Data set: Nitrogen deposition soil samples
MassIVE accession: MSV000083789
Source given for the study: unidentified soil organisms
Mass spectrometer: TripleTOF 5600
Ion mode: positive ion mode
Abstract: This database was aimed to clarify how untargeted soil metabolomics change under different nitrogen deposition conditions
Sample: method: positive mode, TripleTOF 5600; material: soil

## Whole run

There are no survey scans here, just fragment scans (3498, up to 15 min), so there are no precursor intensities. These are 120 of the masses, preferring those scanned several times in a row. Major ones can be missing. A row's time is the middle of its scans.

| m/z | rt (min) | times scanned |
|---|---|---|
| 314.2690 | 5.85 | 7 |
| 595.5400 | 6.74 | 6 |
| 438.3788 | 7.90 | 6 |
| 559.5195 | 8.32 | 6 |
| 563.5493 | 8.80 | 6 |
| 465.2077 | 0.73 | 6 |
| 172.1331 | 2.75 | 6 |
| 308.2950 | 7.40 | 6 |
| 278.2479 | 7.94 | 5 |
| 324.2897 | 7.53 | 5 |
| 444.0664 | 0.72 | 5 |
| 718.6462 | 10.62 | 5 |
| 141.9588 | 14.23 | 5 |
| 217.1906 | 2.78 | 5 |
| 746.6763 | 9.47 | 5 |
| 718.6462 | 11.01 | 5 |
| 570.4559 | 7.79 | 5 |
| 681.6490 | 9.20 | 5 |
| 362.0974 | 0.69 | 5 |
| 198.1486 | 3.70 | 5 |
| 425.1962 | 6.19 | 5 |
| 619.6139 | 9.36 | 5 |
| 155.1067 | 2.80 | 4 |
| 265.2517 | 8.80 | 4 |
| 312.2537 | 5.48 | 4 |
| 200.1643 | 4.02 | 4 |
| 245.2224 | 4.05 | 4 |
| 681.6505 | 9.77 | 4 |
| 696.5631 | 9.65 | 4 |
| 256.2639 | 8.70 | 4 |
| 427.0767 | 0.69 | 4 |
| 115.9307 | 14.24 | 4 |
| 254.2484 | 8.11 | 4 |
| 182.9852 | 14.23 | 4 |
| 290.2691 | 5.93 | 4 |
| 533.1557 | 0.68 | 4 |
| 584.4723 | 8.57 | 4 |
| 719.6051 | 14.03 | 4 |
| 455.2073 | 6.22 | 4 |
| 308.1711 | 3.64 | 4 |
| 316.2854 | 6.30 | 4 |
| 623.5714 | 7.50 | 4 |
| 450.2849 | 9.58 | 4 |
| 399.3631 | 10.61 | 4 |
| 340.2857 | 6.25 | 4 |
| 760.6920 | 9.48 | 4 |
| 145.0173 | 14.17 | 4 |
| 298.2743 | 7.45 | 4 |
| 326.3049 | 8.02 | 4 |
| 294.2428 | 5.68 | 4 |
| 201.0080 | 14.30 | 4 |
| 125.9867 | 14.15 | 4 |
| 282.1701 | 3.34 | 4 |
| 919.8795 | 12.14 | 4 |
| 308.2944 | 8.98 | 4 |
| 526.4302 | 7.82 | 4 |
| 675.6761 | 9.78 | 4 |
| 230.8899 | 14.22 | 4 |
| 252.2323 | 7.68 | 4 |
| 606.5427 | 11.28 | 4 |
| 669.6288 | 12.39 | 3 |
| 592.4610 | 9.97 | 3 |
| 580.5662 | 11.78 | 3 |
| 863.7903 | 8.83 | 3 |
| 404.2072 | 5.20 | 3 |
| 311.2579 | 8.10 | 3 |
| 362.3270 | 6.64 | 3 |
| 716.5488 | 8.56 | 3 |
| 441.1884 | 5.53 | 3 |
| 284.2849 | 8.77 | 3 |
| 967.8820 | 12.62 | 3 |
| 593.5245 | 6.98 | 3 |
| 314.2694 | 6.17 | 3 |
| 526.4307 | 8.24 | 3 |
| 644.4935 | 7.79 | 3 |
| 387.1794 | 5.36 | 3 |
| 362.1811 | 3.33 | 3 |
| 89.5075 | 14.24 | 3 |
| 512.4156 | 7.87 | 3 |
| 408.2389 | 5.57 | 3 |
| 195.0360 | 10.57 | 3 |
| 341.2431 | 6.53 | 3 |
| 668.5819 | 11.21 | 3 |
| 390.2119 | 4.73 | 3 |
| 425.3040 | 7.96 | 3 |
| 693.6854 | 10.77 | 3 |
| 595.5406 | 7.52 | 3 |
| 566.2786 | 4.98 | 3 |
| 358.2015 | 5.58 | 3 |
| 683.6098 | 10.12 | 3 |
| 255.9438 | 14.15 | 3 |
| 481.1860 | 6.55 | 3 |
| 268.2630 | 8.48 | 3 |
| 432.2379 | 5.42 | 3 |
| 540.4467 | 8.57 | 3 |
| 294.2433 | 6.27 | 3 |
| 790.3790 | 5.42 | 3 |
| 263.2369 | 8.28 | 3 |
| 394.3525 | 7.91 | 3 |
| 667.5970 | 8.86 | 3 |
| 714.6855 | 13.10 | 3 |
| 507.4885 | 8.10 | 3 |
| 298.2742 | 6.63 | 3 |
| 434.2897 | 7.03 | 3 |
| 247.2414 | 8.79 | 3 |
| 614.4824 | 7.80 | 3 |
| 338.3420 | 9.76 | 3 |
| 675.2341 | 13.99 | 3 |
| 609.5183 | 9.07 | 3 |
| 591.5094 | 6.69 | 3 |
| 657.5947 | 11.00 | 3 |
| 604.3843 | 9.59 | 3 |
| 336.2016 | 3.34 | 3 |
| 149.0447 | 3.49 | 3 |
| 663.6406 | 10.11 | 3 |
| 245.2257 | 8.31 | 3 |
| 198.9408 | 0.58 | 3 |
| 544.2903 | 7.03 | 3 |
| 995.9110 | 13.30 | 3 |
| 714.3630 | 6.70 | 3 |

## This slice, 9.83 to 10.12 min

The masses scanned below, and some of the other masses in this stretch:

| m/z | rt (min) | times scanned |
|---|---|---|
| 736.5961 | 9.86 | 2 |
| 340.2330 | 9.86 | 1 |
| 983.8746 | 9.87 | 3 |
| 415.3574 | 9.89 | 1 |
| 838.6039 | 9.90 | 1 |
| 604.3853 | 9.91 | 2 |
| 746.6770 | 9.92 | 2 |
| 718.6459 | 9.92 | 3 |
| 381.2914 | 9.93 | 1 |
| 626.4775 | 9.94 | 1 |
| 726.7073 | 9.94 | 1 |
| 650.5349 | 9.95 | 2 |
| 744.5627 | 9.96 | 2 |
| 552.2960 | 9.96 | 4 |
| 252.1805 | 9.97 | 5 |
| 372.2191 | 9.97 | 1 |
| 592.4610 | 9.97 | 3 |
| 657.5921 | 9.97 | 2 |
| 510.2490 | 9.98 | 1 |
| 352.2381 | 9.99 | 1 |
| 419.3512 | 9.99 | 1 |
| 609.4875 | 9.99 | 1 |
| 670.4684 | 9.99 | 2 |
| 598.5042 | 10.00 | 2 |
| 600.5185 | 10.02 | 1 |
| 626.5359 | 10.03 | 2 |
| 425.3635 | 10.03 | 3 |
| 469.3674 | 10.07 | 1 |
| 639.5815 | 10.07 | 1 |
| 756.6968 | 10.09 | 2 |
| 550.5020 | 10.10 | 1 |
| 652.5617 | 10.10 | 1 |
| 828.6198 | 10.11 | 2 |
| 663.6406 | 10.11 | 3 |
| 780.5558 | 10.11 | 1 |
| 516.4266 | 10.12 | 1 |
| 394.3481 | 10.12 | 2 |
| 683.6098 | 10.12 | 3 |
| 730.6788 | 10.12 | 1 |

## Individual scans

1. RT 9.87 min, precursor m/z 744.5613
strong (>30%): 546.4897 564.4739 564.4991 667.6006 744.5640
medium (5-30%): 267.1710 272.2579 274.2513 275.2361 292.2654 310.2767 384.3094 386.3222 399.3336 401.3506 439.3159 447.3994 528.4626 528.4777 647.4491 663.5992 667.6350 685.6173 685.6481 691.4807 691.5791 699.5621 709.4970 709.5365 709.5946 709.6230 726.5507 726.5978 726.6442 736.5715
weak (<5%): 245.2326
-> C41H78NO10+; most likely C41H77NO10 as [M+H]+. No structure assigned. (p = 0.75). Likely class: Sphingolipids.
Peak assignments:
744.5640 = C41H78NO10+ precursor
726.5507 = C41H76NO9+ (loss of H2O)
564.4991 = C35H66NO4+ (loss of C6H12O6)
564.4739 = C38H62NO2+
546.4897 = C35H64NO3+ (loss of C6H14O7)
528.4626 = C31H62NO5+
384.3094 = C22H42NO4+
310.2767 = C19H36NO2+
292.2654 = C19H34NO+
275.2361 = C19H31O+
274.2513 = C19H32N+
272.2579 = C16H34NO2+

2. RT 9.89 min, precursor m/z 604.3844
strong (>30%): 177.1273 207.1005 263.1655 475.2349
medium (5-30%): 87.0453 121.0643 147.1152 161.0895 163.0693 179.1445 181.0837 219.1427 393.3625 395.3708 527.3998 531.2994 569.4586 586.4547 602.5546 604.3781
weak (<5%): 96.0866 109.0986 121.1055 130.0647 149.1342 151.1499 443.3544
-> [M+NH4]+ of C34H50O8; best candidate, uncertain: Cc1cc(CCC(=O)OCCOCCOCCOC(=O)CCc2cc(C)c(O)c(C(C)(C)C)c2)cc(C(C)(C)C)c1O. (p = 0.53).
Structure candidates for C34H50O8 [M+NH4]+, most likely first:
Cc1cc(CCC(=O)OCCOCCOCCOC(=O)CCc2cc(C)c(O)c(C(C)(C)C)c2)cc(C(C)(C)C)c1O 0.53
Cc1cc(O)c(C(C)(C)C)cc1CCC(=O)OCCOCCOCCOC(=O)CCc1cc(C(C)(C)C)c(O)cc1C 0.05
other 0.42
Peak assignments:
604.3781 = C34H54NO8+ precursor
531.2994 = C30H43O8+ (loss of C4H11N)
475.2349 = C26H35O8+ (loss of C8H19N)
443.3544 = C29H47O3+ (loss of C5H7NO5)
395.3708 = C29H47+
263.1655 = C16H23O3+
207.1005 = C12H15O3+
179.1445 = C12H19O+
177.1273 = C12H17O+
151.1499 = C11H19+
149.1342 = C11H17+
121.0643 = C8H9O+
87.0453 = C4H7O2+

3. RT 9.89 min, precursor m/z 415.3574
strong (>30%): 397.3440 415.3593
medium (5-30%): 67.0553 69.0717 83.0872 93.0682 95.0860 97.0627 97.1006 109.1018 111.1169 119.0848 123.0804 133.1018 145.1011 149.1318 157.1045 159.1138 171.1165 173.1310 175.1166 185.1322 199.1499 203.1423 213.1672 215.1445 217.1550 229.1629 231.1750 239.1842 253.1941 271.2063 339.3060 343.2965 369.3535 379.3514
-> Best ion formula, uncertain: C28H47O2+. (p = 0.84).
Structure candidates for C28H46O2 [M+H]+, most likely first:
ergosta-7,22-diene-3beta,6beta-diol, CC(C)C(C)C=CC(C)C1CCC2C3=CC(O)C4CC(O)CCC4(C)C3CCC21C 0.07
C=C(CCC(C)C1CCC2C3=CC(O)C4CC(O)CCC4(C)C3CCC21C)C(C)C 0.06
5,6-epoxy-24(r)-methylcholesta-7,22-dien-3beta-ol, CC(C)C(C)C=CC(C)C1CCC2C3CC4OC45CC(O)CCC5(C)C3CCC12C 0.05
other 0.82
Peak assignments:
415.3593 = C28H47O2+ precursor
397.3440 = C28H45O+ (loss of H2O)
369.3535 = C27H45+ (loss of CH2O2)
339.3060 = C25H39+ (loss of C3H8O2)
271.2063 = C19H27O+ (loss of C9H20O)
231.1750 = C16H23O+ (loss of C12H24O)
215.1445 = C15H19O+
203.1423 = C14H19O+
199.1499 = C15H19+
185.1322 = C14H17+
173.1310 = C13H17+
171.1165 = C13H15+
149.1318 = C11H17+
145.1011 = C11H13+
133.1018 = C10H13+
123.0804 = C8H11O+
119.0848 = C9H11+
111.1169 = C8H15+
109.1018 = C8H13+
97.1006 = C7H13+
95.0860 = C7H11+
83.0872 = C6H11+
67.0553 = C5H7+

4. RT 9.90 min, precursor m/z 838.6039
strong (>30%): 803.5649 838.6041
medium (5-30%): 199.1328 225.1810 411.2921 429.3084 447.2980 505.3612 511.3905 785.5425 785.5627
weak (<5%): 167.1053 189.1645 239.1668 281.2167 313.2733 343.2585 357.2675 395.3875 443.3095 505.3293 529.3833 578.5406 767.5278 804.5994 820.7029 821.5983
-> C47H84NO11+; most likely C47H80O11 as [M+NH4]+. No structure assigned. (p = 0.79).
Peak assignments:
838.6041 = C47H84NO11+ precursor
803.5649 = C47H79O10+ (loss of H2O + NH3)
785.5627 = C47H77O9+ (loss of 2 H2O + NH3)
767.5278 = C43H75O11+ (loss of C4H9N)
447.2980 = C23H43O8+
199.1328 = C11H19O3+

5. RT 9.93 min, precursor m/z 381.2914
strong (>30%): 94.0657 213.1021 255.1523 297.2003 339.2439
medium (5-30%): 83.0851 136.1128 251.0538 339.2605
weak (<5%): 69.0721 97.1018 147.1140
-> The ion is C25H37N2O+. (p = 1.00). Likely class: Benzene and substituted derivatives.
Peak assignments:
339.2439 = C22H31N2O+ (loss of C3H6)
213.1021 = C13H13N2O+ (loss of C12H24)
136.1128 = C9H14N+
94.0657 = C6H8N+
83.0851 = C6H11+

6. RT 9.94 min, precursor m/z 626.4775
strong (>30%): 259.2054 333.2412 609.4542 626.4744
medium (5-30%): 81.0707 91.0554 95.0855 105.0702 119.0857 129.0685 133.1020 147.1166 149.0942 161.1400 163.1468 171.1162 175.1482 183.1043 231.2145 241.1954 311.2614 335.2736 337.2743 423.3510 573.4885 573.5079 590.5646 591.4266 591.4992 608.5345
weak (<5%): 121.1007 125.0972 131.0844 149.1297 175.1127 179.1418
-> Best ion formula, uncertain: C39H64NO5+.
Peak assignments:
626.4744 = C39H64NO5+ precursor
609.4542 = C39H61O5+ (loss of NH3)
337.2743 = C21H37O3+
335.2736 = C25H35+
333.2412 = C21H33O3+
259.2054 = C18H27O+
241.1954 = C18H25+
179.1418 = C12H19O+
175.1482 = C13H19+
175.1127 = C12H15O+
171.1162 = C13H15+
163.1468 = C12H19+
147.1166 = C11H15+
133.1020 = C10H13+
131.0844 = C10H11+
129.0685 = C10H9+
125.0972 = C8H13O+
121.1007 = C9H13+
119.0857 = C9H11+
105.0702 = C8H9+
95.0855 = C7H11+
91.0554 = C7H7+
81.0707 = C6H9+

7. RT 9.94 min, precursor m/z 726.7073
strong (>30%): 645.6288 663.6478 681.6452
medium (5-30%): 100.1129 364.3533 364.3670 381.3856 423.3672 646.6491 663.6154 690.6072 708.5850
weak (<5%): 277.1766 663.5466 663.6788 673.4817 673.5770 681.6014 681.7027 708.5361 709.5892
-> Losses from the precursor: C2H7N to 681.6452. Fragments with one fitting formula: 100.1129 C6H14N+.

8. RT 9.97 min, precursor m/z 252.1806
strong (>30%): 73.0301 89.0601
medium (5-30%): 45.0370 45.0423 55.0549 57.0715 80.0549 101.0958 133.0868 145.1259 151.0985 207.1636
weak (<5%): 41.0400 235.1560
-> [M+NH4]+ of C11H22O5; best candidate, uncertain: 2-[2-(2-butoxyethoxy)ethoxy]ethyl formate, CCCCOCCOCCOCCOC=O. (p = 0.60). Likely class: Carboxylic acids and derivatives.
Structure candidates for C11H22O5 [M+NH4]+, most likely first:
2-[2-(2-butoxyethoxy)ethoxy]ethyl formate, CCCCOCCOCCOCCOC=O 0.60
other 0.40
Peak assignments:
235.1560 = C11H23O5+ (loss of NH3)
133.0868 = C6H13O3+ (loss of C5H13NO2)
101.0958 = C6H13O+ (loss of C5H13NO4)
89.0601 = C4H9O2+ (loss of C7H17NO3)
73.0301 = C3H5O2+
57.0715 = C4H9+ (loss of C7H17NO5)
55.0549 = C4H7+

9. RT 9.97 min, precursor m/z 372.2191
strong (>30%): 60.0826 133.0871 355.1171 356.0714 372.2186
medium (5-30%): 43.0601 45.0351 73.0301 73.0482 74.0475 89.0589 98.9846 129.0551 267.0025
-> Best ion formula, uncertain: C22H30NO4+. This ion alone may not settle the call. Some main peaks are unassigned, so the spectrum may be mixed.

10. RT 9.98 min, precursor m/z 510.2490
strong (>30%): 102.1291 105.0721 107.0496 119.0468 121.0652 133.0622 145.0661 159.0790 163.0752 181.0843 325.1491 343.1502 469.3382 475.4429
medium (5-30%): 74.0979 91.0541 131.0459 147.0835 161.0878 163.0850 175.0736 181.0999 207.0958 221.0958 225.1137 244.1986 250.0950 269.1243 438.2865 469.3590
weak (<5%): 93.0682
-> The ion is C29H36NO7+. This ion alone may not settle the call.

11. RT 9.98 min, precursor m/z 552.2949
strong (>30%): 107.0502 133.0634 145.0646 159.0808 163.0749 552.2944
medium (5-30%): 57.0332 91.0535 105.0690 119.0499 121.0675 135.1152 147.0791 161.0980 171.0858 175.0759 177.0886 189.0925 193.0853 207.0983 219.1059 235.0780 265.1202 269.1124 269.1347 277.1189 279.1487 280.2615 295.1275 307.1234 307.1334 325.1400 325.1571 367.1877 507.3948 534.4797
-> Best ion formula, uncertain: C32H42NO7+. This scan alone may not settle the call. (p = 0.78).
Peak assignments:
552.2944 = C32H42NO7+ precursor
367.1877 = C23H27O4+ (loss of C9H15NO3)
307.1334 = C20H19O3+
280.2615 = C18H34NO+
269.1347 = C21H17+
265.1202 = C18H17O2+
235.0780 = C16H11O2+
193.0853 = C11H13O3+
189.0925 = C12H13O2+
175.0759 = C11H11O2+
163.0749 = C10H11O2+
159.0808 = C11H11O+
147.0791 = C10H11O+
145.0646 = C10H9O+
133.0634 = C9H9O+
119.0499 = C8H7O+
107.0502 = C7H7O+
105.0690 = C8H9+
91.0535 = C7H7+
57.0332 = C3H5O+

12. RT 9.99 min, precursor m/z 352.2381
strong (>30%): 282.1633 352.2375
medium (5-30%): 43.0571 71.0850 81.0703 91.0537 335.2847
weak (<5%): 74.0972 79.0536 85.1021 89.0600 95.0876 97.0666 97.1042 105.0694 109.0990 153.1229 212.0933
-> [M+H]+ of C22H29N3O, probably CCC(C)(C)c1cc(-n2nc3ccccc3n2)c(O)c(C(C)(C)CC)c1. (p = 0.77).
Structure candidates for C22H29N3O [M+H]+, most likely first:
CCC(C)(C)c1cc(-n2nc3ccccc3n2)c(O)c(C(C)(C)CC)c1 0.77
other 0.23
Peak assignments:
352.2375 = C22H30N3O+ precursor
282.1633 = C17H20N3O+ (loss of C5H10)
105.0694 = C8H9+
91.0537 = C7H7+
81.0703 = C6H9+
79.0536 = C6H7+
74.0972 = C4H12N+
71.0850 = C5H11+

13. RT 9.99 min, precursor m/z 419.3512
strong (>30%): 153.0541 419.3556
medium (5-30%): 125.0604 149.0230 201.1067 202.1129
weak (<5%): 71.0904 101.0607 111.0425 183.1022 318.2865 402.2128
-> C27H47O3+; most likely C27H46O3 as [M+H]+. No structure assigned. (p = 0.86).
Structure candidates for C27H46O3 [M+H]+, most likely first:
CCCCCCCCCCCCCCCCCCCCC1=CC(=O)C=C(OC)C1=O (in silico) 0.08
COc1c(O)cc(O)cc1CCC(C)CCCC(C)CCCC(C)CCC=C(C)C 0.04
other 0.88
Peak assignments:
419.3556 = C27H47O3+ precursor
153.0541 = C8H9O3+
125.0604 = C7H9O2+

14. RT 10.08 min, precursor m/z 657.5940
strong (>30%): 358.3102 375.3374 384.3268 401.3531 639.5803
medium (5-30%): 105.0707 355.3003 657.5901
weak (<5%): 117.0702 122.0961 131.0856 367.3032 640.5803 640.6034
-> Best ion formula, uncertain: C42H77N2O3+. (p = 0.85). Likely class: Fatty Acyls.
Peak assignments:
657.5901 = C42H77N2O3+ precursor
639.5803 = C42H75N2O2+ (loss of H2O)
401.3531 = C26H45N2O+
384.3268 = C26H42NO+
375.3374 = C24H43N2O+
358.3102 = C24H40NO+
355.3003 = C25H39O+
105.0707 = C8H9+

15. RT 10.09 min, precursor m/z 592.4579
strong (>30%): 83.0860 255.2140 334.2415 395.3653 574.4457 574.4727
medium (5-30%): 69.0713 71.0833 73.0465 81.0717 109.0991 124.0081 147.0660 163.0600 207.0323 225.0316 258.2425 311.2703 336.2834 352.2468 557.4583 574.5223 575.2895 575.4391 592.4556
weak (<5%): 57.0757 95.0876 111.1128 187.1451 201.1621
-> Best ion formula, uncertain: C35H62NO6+. This scan alone may not settle the call. (p = 0.83).
Peak assignments:
592.4556 = C35H62NO6+ precursor
574.4457 = C35H60NO5+ (loss of H2O)
395.3653 = C29H47+ (loss of C6H15NO6)
352.2468 = C20H34NO4+
334.2415 = C20H32NO3+
258.2425 = C15H32NO2+
163.0600 = C6H11O5+
147.0660 = C6H11O4+
83.0860 = C6H11+
69.0713 = C5H9+

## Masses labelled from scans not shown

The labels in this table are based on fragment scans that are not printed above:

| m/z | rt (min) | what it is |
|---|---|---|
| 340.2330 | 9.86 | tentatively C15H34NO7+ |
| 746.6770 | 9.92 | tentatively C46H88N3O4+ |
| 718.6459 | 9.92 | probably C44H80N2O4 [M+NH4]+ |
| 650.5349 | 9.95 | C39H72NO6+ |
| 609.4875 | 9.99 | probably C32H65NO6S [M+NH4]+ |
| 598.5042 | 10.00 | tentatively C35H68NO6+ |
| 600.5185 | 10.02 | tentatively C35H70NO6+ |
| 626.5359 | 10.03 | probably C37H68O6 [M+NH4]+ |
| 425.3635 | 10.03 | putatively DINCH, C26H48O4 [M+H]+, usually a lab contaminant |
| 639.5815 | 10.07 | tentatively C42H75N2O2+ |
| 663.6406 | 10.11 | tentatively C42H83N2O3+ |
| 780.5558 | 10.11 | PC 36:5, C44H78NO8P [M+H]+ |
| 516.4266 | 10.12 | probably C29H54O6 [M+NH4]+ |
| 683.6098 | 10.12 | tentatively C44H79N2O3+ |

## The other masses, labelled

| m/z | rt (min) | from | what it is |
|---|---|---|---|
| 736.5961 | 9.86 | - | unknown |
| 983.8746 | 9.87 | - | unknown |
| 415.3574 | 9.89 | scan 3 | tentatively C28H47O2+ |
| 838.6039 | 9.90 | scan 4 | probably C47H80O11 [M+NH4]+ |
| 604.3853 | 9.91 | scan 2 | tentatively Cc1cc(CCC(=O)OCCOCCOCCOC(=O)CCc2cc(C)c(O)c(C(C)(C)C)c2)cc(C(C)(C)C)c1O, C34H50O8 [M+NH4]+, usually a lab contaminant |
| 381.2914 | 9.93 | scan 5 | C25H37N2O+ |
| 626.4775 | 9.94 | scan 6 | tentatively C39H64NO5+ |
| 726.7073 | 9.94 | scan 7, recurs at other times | unknown (perhaps background, or a peak's tail) |
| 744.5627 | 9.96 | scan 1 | probably C41H77NO10 [M+H]+ |
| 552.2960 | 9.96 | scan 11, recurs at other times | tentatively C32H42NO7+ (perhaps background, or a peak's tail) |
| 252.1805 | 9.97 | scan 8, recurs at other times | tentatively 2-[2-(2-butoxyethoxy)ethoxy]ethyl formate, C11H22O5 [M+NH4]+, usually a lab contaminant (perhaps background, or a peak's tail) |
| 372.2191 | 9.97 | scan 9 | tentatively C22H30NO4+ (the spectrum may be mixed) |
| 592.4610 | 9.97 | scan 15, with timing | tentatively C35H62NO6+, though it may just be [M+H]+ of the molecule that gives 609.4875 (C32H65NO6S) |
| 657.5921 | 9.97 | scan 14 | tentatively C42H77N2O3+ |
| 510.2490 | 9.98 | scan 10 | probably C29H36NO7+ |
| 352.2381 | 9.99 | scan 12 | likely CCC(C)(C)c1cc(-n2nc3ccccc3n2)c(O)c(C(C)(C)CC)c1, C22H29N3O [M+H]+, usually a lab contaminant |
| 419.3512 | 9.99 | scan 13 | probably C27H46O3 [M+H]+ |
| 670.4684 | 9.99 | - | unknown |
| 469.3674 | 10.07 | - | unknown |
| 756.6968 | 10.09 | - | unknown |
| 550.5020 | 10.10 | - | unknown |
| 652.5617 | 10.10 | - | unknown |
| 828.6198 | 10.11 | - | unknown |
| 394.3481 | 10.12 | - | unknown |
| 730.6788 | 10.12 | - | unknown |